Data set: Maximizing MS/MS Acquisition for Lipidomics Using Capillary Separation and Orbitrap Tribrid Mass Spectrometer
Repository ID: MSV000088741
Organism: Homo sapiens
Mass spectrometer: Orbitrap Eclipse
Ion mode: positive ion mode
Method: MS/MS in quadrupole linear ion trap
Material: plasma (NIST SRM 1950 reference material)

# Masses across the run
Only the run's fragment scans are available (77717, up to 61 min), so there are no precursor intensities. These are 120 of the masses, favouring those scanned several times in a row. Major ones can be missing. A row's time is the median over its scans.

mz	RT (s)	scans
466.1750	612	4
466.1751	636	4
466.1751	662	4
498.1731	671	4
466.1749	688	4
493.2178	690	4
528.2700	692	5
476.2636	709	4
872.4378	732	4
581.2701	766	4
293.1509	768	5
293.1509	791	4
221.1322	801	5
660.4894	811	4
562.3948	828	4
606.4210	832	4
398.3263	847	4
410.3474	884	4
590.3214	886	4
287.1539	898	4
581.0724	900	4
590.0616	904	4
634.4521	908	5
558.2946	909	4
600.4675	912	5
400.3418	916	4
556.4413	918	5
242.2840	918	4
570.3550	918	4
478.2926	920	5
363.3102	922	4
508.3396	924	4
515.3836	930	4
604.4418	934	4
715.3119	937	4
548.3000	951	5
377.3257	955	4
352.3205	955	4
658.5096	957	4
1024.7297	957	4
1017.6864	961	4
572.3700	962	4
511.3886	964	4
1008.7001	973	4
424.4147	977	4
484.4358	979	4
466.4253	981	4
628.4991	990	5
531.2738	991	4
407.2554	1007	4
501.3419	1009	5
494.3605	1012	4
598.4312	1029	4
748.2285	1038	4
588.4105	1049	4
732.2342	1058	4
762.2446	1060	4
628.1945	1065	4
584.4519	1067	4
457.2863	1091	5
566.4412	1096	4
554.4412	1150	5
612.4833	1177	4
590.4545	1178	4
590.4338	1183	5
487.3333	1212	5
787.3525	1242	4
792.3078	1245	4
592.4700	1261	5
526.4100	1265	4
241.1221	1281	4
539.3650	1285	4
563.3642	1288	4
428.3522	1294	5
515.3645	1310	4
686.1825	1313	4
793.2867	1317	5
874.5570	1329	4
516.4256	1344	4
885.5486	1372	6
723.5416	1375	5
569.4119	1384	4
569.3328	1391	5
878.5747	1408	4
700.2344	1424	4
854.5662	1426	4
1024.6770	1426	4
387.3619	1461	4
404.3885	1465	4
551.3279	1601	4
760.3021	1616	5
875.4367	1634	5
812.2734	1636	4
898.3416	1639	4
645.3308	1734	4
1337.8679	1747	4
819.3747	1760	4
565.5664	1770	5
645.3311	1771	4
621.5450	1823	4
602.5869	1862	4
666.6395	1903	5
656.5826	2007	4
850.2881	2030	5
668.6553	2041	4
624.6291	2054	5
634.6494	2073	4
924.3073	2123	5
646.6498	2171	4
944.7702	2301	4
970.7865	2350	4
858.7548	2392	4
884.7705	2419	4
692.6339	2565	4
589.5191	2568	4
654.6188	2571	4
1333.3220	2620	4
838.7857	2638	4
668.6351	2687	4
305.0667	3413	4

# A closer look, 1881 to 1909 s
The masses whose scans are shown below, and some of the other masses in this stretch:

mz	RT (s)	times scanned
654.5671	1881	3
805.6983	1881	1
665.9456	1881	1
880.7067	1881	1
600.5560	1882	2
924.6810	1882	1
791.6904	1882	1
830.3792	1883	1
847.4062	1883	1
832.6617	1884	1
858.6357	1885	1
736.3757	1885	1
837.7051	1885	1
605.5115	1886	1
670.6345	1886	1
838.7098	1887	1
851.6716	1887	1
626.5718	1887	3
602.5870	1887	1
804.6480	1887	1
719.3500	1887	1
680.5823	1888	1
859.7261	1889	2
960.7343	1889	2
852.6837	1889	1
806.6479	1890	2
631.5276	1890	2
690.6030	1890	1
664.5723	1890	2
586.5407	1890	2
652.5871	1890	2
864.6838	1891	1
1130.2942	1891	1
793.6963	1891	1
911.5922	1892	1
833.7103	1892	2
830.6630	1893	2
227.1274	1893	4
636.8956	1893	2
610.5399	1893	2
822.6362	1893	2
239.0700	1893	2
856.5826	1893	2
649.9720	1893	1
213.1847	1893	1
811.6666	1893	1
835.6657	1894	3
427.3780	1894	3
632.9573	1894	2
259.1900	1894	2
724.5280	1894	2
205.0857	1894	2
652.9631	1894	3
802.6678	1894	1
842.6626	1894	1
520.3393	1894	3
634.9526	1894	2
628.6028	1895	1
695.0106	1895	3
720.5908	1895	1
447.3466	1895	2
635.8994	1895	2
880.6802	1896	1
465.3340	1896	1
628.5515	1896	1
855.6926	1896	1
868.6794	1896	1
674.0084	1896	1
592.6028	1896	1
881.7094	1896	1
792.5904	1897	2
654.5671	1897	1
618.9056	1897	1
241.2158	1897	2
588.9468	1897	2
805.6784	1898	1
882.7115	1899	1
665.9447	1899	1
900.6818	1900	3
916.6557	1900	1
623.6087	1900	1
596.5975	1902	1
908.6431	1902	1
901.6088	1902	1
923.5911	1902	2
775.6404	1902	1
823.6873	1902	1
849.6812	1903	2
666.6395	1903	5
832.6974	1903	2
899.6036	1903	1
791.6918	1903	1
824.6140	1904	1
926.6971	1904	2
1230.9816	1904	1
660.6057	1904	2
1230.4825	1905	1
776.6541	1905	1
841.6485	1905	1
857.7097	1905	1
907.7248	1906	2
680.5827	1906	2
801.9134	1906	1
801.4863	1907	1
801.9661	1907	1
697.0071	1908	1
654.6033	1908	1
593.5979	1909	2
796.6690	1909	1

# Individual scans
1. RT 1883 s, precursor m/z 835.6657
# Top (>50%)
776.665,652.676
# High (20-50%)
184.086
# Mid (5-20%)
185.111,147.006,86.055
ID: Best ion formula, uncertain: C47H93N2NaO6P+. This scan alone may not settle the call. Confidence 0.76.
Peak formulas, by exact mass:
776.665 C46H92NNaO4P+ (loss of CHNO2)
652.676 C46H86N+

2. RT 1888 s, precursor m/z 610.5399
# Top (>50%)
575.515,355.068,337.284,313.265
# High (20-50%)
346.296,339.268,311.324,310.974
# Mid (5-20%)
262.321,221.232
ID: Best ion formula, uncertain: C37H72NO5+.

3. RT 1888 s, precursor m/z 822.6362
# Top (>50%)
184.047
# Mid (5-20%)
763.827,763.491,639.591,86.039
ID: Composition C48H89NO7P+; not identified further. This scan alone may not settle the call. Some main peaks are unassigned, so the spectrum may be mixed.

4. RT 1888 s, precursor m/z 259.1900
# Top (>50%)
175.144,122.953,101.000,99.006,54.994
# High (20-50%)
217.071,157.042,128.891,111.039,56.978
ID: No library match. Formula: undetermined.

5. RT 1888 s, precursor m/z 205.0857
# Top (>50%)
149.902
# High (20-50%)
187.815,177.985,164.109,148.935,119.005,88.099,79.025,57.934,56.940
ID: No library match. Formula: undetermined.

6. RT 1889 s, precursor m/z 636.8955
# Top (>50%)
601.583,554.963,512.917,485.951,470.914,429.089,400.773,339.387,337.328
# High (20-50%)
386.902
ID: Reads as inorganic or metal-containing ion. Confidence 0.65.

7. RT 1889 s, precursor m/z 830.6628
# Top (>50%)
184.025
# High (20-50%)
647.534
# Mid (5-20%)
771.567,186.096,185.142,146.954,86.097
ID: Best ion formula, uncertain: C47H93NO8P+. This scan alone may not settle the call.

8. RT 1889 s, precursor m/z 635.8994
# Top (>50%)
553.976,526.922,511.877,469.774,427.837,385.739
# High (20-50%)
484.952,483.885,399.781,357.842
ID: Reads as inorganic or metal-containing ion. Confidence 0.65.

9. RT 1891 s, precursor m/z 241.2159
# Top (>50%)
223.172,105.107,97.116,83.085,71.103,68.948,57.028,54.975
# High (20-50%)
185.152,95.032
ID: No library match. Formula: undetermined. Precursor loses C4H8 to 185.152.

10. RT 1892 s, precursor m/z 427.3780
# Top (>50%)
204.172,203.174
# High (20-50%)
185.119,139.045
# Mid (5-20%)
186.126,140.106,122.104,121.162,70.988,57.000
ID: Composition C26H51O4+; not identified further. This scan alone may not settle the call. Some main peaks are unassigned, so the spectrum may be mixed.

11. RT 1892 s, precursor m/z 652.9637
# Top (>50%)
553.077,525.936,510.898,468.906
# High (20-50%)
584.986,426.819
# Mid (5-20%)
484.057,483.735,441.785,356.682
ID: Reads as inorganic or metal-containing ion. Confidence 0.65.

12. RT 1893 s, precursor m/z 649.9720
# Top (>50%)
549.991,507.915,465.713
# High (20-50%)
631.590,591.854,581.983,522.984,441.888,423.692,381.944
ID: Reads as inorganic or metal-containing ion. Confidence 0.65.

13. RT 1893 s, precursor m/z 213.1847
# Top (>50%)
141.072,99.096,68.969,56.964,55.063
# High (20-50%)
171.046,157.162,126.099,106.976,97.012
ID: Best ion formula, uncertain: C13H25O2+. Some main peaks are unassigned, so the spectrum may be mixed.

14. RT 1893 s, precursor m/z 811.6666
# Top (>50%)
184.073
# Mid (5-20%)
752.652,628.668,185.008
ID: [M+H]+ of SM 42:3;O2, C47H91N2O6P (rule-based lipid annotation). Sum composition; the individual chains are not resolved.
Peak formulas, by exact mass:
184.073 C5H15NO4P+

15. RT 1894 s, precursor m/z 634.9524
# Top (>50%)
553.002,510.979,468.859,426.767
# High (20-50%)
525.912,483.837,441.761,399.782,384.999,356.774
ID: Reads as inorganic or metal-containing ion. Confidence 0.65.

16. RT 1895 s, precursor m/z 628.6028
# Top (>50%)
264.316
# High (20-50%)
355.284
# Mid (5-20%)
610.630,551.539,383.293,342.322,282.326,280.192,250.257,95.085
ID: Best ion formula, uncertain: C42H78NO2+. This ion alone may not settle the call. Some main peaks are unassigned, so the spectrum may be mixed.

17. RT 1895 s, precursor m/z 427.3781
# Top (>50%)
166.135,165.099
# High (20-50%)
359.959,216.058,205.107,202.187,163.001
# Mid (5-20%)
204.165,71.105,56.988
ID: Composition C26H51O4+; not identified further. This scan alone may not settle the call. Some main peaks are unassigned, so the spectrum may be mixed.

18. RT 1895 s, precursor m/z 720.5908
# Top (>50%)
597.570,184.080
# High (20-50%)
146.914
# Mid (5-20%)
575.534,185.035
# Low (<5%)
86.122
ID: Best ion formula, uncertain: C40H83NO7P+.

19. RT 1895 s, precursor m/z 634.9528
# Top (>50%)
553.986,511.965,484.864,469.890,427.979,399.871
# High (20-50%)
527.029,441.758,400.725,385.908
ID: Reads as inorganic or metal-containing ion. Confidence 0.65.

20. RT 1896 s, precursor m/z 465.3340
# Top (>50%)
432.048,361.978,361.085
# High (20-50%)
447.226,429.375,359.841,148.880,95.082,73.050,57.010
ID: Best ion formula, uncertain: C26H50KO4+. This ion alone may not settle the call.

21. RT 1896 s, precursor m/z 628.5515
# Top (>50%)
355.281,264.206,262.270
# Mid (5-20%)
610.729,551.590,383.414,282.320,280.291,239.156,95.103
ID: Best ion formula, uncertain: C37H74NO6+.

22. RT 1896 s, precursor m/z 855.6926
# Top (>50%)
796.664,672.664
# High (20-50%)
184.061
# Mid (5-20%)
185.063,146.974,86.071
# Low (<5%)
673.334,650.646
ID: Probably SM 42:0;O3, C47H97N2O7P, as [M+Na]+. This ion alone may not settle the call. Confidence 0.80.
Peak formulas, by exact mass:
672.664 C45H86NO2+

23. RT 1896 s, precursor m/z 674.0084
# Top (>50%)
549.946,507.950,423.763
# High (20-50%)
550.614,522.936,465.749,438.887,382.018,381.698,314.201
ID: Reads as inorganic or metal-containing ion. Confidence 0.65.

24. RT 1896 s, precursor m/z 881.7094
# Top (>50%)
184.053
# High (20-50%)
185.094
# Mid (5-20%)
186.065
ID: Best ion formula, uncertain: C49H99N2NaO7P+. This ion alone may not settle the call.

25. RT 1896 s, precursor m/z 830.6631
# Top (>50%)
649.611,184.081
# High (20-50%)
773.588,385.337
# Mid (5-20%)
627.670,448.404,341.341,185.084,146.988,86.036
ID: Best ion formula, uncertain: C47H93NO8P+. Confidence 0.74. Likely class: Glycerophospholipids.
Peak formulas, by exact mass:
649.611 C42H81O4+
341.341 C22H45O2+

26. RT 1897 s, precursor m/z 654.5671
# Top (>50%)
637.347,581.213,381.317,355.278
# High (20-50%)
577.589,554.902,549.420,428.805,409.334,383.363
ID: Best ion formula, uncertain: C39H76NO6+. Some main peaks are unassigned, so the spectrum may be mixed.

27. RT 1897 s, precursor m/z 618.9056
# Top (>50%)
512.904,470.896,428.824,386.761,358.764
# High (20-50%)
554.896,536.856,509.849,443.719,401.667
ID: Reads as inorganic or metal-containing ion. Confidence 0.65.

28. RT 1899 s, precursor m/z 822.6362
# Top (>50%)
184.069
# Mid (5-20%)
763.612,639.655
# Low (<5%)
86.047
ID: Composition C48H89NO7P+; not identified further.

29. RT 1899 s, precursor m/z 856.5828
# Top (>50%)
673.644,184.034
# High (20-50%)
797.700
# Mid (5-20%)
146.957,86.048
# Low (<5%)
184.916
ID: Best ion formula, uncertain: C48H84NNaO8P+. This ion alone may not settle the call.

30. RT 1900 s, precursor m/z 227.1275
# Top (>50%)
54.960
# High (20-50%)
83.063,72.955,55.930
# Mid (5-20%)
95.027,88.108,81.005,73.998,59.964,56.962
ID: Composition C12H19O4+; not identified further. This scan alone may not settle the call. Some main peaks are unassigned, so the spectrum may be mixed.

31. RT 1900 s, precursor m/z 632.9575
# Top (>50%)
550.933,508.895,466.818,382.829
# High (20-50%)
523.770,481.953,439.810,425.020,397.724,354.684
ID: Reads as inorganic or metal-containing ion. Confidence 0.65.

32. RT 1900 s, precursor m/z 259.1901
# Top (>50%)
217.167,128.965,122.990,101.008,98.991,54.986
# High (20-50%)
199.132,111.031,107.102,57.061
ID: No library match. Formula: undetermined.

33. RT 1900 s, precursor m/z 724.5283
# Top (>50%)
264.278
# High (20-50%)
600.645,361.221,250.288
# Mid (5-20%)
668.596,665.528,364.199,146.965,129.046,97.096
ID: Best ion formula, uncertain: C41H75NO7P+. Some main peaks are unassigned, so the spectrum may be mixed.

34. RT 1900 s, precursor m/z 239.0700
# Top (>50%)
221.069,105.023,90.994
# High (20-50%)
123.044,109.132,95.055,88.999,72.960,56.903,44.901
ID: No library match. Formula: undetermined.

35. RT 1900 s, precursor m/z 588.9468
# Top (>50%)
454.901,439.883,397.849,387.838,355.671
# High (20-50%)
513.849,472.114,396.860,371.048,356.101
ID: Reads as inorganic or metal-containing ion. Confidence 0.65.

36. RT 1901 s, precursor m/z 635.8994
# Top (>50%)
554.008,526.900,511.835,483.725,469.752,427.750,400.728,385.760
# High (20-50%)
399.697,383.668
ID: Reads as inorganic or metal-containing ion. Confidence 0.65.

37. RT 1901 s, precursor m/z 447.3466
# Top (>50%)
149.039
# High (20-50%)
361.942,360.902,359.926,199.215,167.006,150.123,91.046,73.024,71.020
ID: Best ion formula, uncertain: C28H47O4+. Some main peaks are unassigned, so the spectrum may be mixed.

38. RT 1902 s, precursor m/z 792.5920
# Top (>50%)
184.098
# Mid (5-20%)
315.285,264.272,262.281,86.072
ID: Best ion formula, uncertain: C46H83NO7P+. This scan alone may not settle the call.

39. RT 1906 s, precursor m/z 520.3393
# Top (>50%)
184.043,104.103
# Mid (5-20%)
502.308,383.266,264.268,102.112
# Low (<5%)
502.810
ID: Best ion formula, uncertain: C26H51NO7P+. Confidence 0.74.
Peak formulas, by exact mass:
264.268 C18H34N+

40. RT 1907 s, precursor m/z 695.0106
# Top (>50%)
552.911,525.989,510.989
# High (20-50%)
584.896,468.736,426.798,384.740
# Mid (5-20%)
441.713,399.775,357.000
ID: Best ion formula, uncertain: C22H25BrKN8O7S2+. Confidence 0.54.
Peak formulas, by exact mass:
525.989 C15H18BrKN7O5S+

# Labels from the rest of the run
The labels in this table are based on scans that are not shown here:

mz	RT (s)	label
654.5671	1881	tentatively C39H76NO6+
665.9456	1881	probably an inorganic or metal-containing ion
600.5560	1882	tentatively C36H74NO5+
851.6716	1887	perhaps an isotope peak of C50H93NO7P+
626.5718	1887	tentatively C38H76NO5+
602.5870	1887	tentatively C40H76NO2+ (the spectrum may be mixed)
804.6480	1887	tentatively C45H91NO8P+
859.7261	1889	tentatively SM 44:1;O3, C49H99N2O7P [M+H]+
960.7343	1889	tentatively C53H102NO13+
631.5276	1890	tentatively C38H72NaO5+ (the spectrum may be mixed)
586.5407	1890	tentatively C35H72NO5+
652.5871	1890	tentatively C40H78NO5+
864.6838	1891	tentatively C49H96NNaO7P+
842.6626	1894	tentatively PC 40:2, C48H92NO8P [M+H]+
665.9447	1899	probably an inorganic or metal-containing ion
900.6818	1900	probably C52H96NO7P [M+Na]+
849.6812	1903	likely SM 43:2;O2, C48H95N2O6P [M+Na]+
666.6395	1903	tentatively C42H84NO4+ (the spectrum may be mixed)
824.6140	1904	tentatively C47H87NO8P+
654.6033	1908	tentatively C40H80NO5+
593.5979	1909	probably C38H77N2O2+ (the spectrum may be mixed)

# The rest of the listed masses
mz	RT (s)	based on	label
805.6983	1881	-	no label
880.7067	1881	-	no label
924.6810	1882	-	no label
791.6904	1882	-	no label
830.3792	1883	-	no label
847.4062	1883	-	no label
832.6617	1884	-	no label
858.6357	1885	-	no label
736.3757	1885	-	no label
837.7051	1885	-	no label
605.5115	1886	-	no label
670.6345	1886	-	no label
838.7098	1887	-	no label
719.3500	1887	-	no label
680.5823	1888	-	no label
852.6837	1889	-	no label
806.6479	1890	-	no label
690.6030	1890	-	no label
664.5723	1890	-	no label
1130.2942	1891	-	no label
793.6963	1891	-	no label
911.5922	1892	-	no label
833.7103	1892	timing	probably [M+H]+ of the molecule that gives 855.6926 (likely SM 42:0;O3)
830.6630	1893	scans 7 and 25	tentatively C47H93NO8P+
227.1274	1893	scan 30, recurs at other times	probably C12H19O4+ (the spectrum may be mixed) (perhaps background, or a peak's tail)
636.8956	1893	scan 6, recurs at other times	probably an inorganic or metal-containing ion (perhaps background, or a peak's tail)
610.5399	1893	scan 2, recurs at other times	tentatively C37H72NO5+ (perhaps background, or a peak's tail)
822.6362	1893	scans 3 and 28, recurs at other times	probably C48H89NO7P+ (the spectrum may be mixed) (perhaps background, or a peak's tail)
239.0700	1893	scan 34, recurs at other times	no label (perhaps background, or a peak's tail)
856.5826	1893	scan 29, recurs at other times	tentatively C48H84NNaO8P+ (perhaps background, or a peak's tail)
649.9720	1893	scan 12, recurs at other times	probably an inorganic or metal-containing ion (perhaps background, or a peak's tail)
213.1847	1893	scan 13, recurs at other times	tentatively C13H25O2+ (the spectrum may be mixed) (perhaps background, or a peak's tail)
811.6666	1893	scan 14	SM 42:3;O2, C47H91N2O6P [M+H]+
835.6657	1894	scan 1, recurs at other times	tentatively C47H93N2NaO6P+ (perhaps background, or a peak's tail)
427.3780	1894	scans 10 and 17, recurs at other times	probably C26H51O4+ (the spectrum may be mixed) (perhaps background, or a peak's tail)
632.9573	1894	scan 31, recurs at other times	probably an inorganic or metal-containing ion (perhaps background, or a peak's tail)
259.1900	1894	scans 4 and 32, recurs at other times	no label (perhaps background, or a peak's tail)
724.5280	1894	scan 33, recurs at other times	tentatively C41H75NO7P+ (the spectrum may be mixed) (perhaps background, or a peak's tail)
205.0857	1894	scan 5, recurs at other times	no label (perhaps background, or a peak's tail)
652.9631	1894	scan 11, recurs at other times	probably an inorganic or metal-containing ion (perhaps background, or a peak's tail)
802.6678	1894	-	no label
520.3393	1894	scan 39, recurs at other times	tentatively C26H51NO7P+ (perhaps background, or a peak's tail)
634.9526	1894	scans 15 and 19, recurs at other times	probably an inorganic or metal-containing ion (perhaps background, or a peak's tail)
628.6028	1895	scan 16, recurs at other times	tentatively C42H78NO2+ (the spectrum may be mixed) (perhaps background, or a peak's tail)
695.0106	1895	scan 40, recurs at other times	tentatively C22H25BrKN8O7S2+ (perhaps background, or a peak's tail)
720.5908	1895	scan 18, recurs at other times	tentatively C40H83NO7P+ (perhaps background, or a peak's tail)
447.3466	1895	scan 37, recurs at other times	tentatively C28H47O4+ (the spectrum may be mixed) (perhaps background, or a peak's tail)
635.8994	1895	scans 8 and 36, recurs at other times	probably an inorganic or metal-containing ion (perhaps background, or a peak's tail)
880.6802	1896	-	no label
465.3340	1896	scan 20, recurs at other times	tentatively C26H50KO4+ (perhaps background, or a peak's tail)
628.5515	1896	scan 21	tentatively C37H74NO6+
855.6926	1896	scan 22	likely SM 42:0;O3, C47H97N2O7P [M+Na]+
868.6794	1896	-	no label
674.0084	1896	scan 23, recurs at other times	probably an inorganic or metal-containing ion (perhaps background, or a peak's tail)
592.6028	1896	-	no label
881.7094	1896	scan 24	tentatively C49H99N2NaO7P+
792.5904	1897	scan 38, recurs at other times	tentatively C46H83NO7P+ (perhaps background, or a peak's tail)
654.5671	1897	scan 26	tentatively C39H76NO6+ (the spectrum may be mixed)
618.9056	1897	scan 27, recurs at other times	probably an inorganic or metal-containing ion (perhaps background, or a peak's tail)
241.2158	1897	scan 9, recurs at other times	no label (perhaps background, or a peak's tail)
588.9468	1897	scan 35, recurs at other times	probably an inorganic or metal-containing ion (perhaps background, or a peak's tail)
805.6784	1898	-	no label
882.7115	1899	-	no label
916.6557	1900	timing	probably [M+K]+ of the molecule that gives 900.6818 (C52H96NO7P)
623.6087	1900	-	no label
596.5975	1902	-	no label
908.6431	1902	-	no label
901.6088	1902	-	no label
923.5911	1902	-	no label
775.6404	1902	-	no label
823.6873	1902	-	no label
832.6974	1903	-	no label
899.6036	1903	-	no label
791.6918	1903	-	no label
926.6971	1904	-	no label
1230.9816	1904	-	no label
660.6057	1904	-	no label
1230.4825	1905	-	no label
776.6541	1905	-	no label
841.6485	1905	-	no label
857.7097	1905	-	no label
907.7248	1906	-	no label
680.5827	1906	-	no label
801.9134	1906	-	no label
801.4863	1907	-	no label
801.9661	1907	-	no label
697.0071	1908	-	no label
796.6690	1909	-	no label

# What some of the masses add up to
- At 1896 s, 2 masses probably come from one molecule, likely SM 42:0;O3 (C47H97N2O7P): 855.6926 [M+Na]+ and 833.7103 [M+H]+.
- At 1900 s, 2 masses probably come from one molecule, C52H96NO7P: 900.6818 [M+Na]+ and 916.6557 [M+K]+.